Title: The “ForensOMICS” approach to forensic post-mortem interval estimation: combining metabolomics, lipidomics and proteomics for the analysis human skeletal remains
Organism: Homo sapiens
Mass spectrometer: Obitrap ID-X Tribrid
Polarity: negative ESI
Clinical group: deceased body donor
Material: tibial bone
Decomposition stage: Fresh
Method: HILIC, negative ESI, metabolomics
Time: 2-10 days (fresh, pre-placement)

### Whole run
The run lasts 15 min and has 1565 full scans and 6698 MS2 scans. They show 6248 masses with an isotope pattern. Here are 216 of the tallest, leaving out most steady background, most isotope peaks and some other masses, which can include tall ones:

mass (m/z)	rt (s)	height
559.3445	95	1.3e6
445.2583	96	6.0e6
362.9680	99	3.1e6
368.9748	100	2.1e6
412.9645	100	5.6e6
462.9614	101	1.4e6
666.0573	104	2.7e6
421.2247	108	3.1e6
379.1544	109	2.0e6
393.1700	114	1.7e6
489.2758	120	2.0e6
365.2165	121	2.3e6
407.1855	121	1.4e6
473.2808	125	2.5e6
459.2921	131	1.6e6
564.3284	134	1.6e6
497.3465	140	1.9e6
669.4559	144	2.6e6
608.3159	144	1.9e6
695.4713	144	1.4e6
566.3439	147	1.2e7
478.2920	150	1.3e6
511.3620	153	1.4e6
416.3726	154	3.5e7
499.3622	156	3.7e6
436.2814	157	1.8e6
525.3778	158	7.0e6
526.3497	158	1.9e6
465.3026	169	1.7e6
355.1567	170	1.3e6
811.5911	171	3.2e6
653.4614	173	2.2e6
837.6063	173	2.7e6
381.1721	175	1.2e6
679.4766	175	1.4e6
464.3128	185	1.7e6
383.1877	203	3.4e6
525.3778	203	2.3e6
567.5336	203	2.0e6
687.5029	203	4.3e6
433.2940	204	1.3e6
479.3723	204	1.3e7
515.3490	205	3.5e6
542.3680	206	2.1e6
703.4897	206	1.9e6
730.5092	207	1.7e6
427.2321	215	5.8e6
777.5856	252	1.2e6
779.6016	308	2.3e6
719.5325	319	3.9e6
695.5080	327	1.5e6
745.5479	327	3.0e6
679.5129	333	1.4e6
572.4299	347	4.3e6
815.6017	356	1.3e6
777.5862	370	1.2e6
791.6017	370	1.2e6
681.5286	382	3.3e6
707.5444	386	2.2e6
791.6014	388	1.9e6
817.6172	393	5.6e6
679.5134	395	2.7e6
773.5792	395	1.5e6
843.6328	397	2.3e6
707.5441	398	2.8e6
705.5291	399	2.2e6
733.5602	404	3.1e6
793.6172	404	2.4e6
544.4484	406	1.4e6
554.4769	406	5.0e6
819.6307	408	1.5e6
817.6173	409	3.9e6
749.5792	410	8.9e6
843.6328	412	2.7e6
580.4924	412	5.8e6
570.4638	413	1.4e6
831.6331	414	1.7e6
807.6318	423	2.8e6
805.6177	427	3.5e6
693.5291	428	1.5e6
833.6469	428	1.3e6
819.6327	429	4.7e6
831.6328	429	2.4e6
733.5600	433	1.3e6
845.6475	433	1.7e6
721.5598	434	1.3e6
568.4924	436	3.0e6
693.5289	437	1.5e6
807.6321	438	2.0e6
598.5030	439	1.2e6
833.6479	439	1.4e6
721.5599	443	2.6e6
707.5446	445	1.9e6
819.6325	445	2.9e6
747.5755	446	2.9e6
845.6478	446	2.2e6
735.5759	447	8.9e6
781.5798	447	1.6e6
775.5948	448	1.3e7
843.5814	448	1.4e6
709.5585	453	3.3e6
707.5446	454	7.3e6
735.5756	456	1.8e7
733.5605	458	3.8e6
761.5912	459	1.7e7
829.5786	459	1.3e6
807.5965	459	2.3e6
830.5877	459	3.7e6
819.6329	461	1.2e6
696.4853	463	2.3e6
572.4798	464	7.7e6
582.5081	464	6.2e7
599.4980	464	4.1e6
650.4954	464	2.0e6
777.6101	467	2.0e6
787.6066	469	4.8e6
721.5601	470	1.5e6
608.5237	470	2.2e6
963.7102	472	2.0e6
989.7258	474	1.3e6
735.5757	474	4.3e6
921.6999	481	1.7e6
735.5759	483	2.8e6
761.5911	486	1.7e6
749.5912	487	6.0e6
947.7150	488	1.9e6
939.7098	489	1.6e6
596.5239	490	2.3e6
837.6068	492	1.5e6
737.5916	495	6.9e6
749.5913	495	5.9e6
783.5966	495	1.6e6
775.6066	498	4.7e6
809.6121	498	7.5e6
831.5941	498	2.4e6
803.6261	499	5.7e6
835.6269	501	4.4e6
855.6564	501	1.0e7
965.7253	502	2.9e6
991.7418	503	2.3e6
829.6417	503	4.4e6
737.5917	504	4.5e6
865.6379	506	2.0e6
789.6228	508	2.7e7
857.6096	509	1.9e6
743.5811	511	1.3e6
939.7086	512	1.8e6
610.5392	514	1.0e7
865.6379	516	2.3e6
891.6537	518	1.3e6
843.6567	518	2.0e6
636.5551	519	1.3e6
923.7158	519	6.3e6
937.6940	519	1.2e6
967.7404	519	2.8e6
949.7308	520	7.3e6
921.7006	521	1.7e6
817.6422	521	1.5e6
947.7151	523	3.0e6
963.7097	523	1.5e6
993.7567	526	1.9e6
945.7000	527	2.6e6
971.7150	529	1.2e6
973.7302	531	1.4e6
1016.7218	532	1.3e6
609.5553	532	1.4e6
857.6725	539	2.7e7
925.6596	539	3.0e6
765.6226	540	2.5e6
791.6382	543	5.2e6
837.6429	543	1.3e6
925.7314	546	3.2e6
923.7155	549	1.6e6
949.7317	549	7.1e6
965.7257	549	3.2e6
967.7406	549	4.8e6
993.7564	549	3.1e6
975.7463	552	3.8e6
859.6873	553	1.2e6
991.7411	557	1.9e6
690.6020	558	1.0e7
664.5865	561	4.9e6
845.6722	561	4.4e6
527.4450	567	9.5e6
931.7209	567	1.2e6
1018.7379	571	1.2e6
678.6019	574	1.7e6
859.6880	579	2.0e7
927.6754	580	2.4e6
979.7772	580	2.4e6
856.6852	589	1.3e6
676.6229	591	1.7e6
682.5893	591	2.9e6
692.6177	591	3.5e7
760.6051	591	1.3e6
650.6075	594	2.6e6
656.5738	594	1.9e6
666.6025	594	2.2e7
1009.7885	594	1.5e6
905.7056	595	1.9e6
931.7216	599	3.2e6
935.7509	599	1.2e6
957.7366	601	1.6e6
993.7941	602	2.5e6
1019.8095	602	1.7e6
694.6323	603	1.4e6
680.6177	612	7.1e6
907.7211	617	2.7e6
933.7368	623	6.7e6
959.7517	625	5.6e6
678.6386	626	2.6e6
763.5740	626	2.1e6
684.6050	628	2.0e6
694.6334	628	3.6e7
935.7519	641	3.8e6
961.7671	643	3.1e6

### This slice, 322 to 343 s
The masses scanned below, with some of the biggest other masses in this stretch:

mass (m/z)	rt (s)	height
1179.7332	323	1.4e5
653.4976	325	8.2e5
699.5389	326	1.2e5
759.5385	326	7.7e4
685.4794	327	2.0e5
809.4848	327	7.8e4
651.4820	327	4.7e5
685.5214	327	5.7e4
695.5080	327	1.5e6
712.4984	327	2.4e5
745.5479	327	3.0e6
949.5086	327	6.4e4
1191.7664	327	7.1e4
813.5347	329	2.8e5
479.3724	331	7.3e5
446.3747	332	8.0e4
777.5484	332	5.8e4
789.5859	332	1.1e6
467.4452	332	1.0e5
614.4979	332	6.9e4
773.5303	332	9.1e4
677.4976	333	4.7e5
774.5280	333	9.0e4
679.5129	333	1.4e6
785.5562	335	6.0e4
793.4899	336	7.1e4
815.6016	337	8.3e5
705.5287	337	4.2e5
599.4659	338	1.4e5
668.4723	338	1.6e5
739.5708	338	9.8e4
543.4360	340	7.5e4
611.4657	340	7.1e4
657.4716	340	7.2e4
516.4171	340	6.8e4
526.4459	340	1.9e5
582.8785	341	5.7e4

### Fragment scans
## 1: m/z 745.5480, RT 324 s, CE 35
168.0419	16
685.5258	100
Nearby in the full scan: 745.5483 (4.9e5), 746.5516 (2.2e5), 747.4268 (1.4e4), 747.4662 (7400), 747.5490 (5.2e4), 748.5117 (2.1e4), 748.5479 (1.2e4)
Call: Composition C40H78N2O8P-; not identified further. Estimated probability 0.99.
Peak formulas, by exact mass:
- 685.5258 = C38H74N2O6P- (C2H4O2 lost)
- 168.0419 = C4H11NO4P-

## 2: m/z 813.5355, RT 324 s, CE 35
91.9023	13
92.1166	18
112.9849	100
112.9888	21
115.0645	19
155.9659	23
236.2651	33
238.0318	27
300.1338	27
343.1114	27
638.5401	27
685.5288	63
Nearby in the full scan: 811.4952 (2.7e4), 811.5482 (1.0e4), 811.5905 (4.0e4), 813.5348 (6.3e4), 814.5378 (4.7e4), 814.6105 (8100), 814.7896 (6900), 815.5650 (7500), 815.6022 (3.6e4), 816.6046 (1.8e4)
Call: Ion formula probably C41H79N2NaO10P-. Another ion of the same compound would help confirm this. Estimated probability 0.89.
Peak formulas, by exact mass:
- 300.1338 = C12H24NNaO4P-
- 112.9849 = C2H2NaO4-

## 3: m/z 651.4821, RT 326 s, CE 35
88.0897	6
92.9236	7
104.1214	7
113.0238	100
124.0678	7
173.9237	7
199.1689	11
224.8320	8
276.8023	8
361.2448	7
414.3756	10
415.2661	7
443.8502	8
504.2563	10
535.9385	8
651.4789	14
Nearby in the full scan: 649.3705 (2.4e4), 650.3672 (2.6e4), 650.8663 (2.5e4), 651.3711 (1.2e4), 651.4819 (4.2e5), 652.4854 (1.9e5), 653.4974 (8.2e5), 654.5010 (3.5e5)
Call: Ion formula probably C38H67O8-. Estimated probability 0.68.
Peak formulas, by exact mass:
- 651.4789 = C38H67O8- (precursor)
- 199.1689 = C12H23O2-
- 113.0238 = C5H5O3-

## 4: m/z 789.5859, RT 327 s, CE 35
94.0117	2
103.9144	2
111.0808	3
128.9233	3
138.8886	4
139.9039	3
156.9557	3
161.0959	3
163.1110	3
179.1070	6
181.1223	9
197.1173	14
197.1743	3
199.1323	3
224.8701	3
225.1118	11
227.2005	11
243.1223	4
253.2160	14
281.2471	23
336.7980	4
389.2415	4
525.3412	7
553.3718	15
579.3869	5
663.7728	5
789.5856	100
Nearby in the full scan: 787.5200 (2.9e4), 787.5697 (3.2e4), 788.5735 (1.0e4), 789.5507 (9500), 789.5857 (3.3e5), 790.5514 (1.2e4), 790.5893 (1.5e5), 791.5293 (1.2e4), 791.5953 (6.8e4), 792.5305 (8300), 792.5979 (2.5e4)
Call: No confident formula. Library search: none.

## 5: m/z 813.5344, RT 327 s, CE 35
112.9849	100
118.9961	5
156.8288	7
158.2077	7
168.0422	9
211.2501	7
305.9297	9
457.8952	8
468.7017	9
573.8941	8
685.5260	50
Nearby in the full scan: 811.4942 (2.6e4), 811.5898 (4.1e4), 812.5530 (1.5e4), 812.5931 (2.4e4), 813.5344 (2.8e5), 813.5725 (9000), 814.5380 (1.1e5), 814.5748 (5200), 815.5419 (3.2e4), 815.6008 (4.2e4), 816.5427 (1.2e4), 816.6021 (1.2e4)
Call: Composition C41H79N2NaO10P-; not identified further. Another ion of the same compound would help confirm this. Estimated probability 0.97.
Peak formulas, by exact mass:
- 685.5260 = C38H74N2O6P-
- 112.9849 = C2H2NaO4-

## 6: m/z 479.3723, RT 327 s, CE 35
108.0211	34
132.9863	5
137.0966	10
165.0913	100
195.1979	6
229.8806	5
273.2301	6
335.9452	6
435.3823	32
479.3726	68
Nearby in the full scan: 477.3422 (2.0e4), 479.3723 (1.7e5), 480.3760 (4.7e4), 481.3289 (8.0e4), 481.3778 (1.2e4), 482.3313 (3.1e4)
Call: Ion C29H51O5-, likely [M-H]- of C29H52O5; structure open. Estimated probability 0.98.
Peak formulas, by exact mass:
- 479.3726 = C29H51O5- (precursor)
- 435.3823 = C28H51O3- (CO2 lost)
- 165.0913 = C10H13O2-
- 137.0966 = C9H13O-
- 108.0211 = C6H4O2-•

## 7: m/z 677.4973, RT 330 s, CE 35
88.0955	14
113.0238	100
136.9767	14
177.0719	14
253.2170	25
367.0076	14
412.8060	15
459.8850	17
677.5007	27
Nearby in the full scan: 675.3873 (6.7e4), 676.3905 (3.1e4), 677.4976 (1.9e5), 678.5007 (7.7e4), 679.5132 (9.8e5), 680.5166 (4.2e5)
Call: Ion formula probably C40H69O8-.

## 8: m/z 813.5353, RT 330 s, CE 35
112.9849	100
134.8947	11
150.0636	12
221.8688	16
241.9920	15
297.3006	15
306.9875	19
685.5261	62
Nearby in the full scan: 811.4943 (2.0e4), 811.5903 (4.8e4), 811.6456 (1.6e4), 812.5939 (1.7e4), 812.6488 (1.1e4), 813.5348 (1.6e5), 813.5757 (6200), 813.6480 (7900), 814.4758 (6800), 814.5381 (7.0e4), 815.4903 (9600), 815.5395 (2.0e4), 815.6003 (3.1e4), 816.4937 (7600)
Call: Composition C41H79N2NaO10P-; not identified further. Another ion of the same compound would help confirm this. Estimated probability 0.97.
Peak formulas, by exact mass:
- 685.5261 = C38H74N2O6P-
- 112.9849 = C2H2NaO4-

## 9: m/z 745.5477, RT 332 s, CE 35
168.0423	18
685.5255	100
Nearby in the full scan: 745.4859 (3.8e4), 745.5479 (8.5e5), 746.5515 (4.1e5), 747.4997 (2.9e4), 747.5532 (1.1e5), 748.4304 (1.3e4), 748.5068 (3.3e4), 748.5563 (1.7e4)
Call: Lipid SM 34:2;O2 (C39H77N2O6P, [M+HCOO]-); chains and positions are not fixed. Estimated probability 0.98.
Peak formulas, by exact mass:
- 685.5255 = C38H74N2O6P- (C2H4O2 lost)
- 168.0423 = C4H11NO4P-

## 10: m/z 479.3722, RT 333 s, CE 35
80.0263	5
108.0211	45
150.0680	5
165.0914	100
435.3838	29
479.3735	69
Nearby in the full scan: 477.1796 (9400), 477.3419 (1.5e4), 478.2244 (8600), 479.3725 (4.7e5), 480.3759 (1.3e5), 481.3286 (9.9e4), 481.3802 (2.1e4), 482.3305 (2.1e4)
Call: Ion C29H51O5-, likely [M-H]- of C29H52O5; structure open. Estimated probability 0.98.
Peak formulas, by exact mass:
- 479.3735 = C29H51O5- (precursor)
- 165.0914 = C10H13O2-
- 108.0211 = C6H4O2-•

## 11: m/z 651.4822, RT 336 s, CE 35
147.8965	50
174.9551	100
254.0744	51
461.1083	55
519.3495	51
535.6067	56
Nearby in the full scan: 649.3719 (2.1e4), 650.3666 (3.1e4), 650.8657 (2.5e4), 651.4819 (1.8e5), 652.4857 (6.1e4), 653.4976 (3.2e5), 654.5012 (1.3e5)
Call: Ion formula probably C38H67O8-. This scan alone may not settle the call. Some main peaks are unassigned, so the spectrum may be mixed.

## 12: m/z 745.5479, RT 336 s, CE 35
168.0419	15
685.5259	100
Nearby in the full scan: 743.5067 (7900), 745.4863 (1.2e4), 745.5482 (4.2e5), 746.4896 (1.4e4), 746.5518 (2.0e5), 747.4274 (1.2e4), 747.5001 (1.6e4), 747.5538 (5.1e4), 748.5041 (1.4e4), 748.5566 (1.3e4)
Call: Lipid SM 34:2;O2 (C39H77N2O6P, [M+HCOO]-); chains and positions are not fixed. Estimated probability 0.98.
Peak formulas, by exact mass:
- 685.5259 = C38H74N2O6P- (C2H4O2 lost)
- 168.0419 = C4H11NO4P-

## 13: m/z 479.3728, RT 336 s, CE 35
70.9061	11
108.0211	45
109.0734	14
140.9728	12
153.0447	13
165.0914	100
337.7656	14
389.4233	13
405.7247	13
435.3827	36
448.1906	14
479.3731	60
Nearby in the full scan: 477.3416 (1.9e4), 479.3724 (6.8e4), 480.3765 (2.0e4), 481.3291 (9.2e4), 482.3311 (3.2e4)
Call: Ion formula probably C29H51O5-. Possibly formed in the source. Estimated probability 0.62.
Peak formulas, by exact mass:
- 479.3731 = C29H51O5- (precursor)
- 435.3827 = C28H51O3- (CO2 lost)
- 165.0914 = C10H13O2-
- 108.0211 = C6H4O2-•

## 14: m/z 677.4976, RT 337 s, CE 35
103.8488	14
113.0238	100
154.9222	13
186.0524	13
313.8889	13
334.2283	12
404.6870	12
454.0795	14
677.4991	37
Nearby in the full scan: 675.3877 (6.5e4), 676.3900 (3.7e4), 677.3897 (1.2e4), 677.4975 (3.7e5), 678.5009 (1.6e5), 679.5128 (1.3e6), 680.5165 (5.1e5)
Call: Ion formula probably C40H69O8-. Estimated probability 0.70.
Peak formulas, by exact mass:
- 677.4991 = C40H69O8- (precursor)
- 334.2283 = C24H30O-•
- 186.0524 = C8H10O5-•
- 113.0238 = C5H5O3-

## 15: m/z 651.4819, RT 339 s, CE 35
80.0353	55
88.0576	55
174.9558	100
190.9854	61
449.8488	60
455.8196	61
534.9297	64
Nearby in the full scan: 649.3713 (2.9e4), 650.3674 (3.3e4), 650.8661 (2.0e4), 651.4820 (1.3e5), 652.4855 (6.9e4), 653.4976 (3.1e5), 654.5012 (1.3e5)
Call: Ion formula probably C38H67O8-. This scan alone may not settle the call. Some main peaks are unassigned, so the spectrum may be mixed.

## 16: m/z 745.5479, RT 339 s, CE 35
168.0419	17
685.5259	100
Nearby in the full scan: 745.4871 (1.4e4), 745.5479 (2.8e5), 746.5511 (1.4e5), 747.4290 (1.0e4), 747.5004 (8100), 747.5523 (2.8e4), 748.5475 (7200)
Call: Fragments are those of a sphingomyelin. Mass fits SM 34:2;O2, C39H77N2O6P, as [M+HCOO]-.
Peak formulas, by exact mass:
- 685.5259 = C38H74N2O6P- (C2H4O2 lost)
- 168.0419 = C4H11NO4P-

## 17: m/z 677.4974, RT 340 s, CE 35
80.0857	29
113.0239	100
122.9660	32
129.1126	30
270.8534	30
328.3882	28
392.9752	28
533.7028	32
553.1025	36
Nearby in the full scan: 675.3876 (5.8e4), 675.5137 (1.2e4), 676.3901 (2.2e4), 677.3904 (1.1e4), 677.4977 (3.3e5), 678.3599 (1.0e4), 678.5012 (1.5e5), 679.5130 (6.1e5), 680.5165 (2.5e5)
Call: Ion formula probably C40H69O8-. Some main peaks are unassigned, so the spectrum may be mixed.

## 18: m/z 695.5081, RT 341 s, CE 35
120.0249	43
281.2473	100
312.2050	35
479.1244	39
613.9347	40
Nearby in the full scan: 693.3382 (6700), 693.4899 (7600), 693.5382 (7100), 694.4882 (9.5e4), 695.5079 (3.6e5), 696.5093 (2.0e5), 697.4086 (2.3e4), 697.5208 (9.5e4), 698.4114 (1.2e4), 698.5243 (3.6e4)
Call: Ion formula probably C40H71O9-. Some main peaks are unassigned, so the spectrum may be mixed.

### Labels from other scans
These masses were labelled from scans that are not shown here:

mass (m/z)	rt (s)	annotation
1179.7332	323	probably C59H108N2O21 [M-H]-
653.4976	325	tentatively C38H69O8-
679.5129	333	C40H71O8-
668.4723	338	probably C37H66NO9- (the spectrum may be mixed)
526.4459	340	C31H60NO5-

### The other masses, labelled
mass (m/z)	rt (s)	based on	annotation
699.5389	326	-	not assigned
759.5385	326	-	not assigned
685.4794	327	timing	probably [M+Cl]- of the molecule that gives 695.5080 (tentatively C39H70O7)
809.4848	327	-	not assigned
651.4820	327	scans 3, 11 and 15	tentatively C38H67O8-
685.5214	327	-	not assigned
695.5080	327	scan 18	tentatively C40H71O9- (the spectrum may be mixed), which with 685.4794 and 712.4984 fits [M+HCOO]- of C39H70O7
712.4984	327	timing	probably [M+NO3]- of the molecule that gives 695.5080 (tentatively C39H70O7)
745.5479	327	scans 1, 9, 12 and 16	SM 34:2;O2, C39H77N2O6P [M+HCOO]-
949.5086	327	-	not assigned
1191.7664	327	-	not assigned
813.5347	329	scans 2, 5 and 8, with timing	probably [M+HCOO+HCOONa]- of the molecule that gives 745.5479 (SM 34:2;O2)
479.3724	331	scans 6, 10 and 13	probably C29H52O5 [M-H]-
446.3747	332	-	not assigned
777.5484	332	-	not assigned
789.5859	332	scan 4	not assigned
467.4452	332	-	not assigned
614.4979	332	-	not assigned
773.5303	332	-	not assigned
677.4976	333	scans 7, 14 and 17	tentatively C40H69O8-
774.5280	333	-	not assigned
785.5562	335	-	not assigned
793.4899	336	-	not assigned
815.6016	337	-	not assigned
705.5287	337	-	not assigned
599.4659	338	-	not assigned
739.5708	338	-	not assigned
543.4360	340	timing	probably [M+NO3]- of the molecule that gives 526.4459 (C30H59NO3)
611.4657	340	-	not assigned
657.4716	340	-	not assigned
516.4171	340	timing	probably [M+Cl]- of the molecule that gives 526.4459 (C30H59NO3)
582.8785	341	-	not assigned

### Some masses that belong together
- At 327 s, 2 masses probably come from one molecule, SM 34:2;O2 (C39H77N2O6P): 745.5479 [M+HCOO]- and 813.5347 [M+HCOO+HCOONa]-.
- At 327 s, 3 masses probably come from one molecule, C39H70O7: 695.5080 [M+HCOO]-, 685.4794 [M+Cl]- and 712.4984 [M+NO3]-.
- At 340 s, 3 masses probably come from one molecule, C30H59NO3: 526.4459 [M+HCOO]-, 516.4171 [M+Cl]- and 543.4360 [M+NO3]-.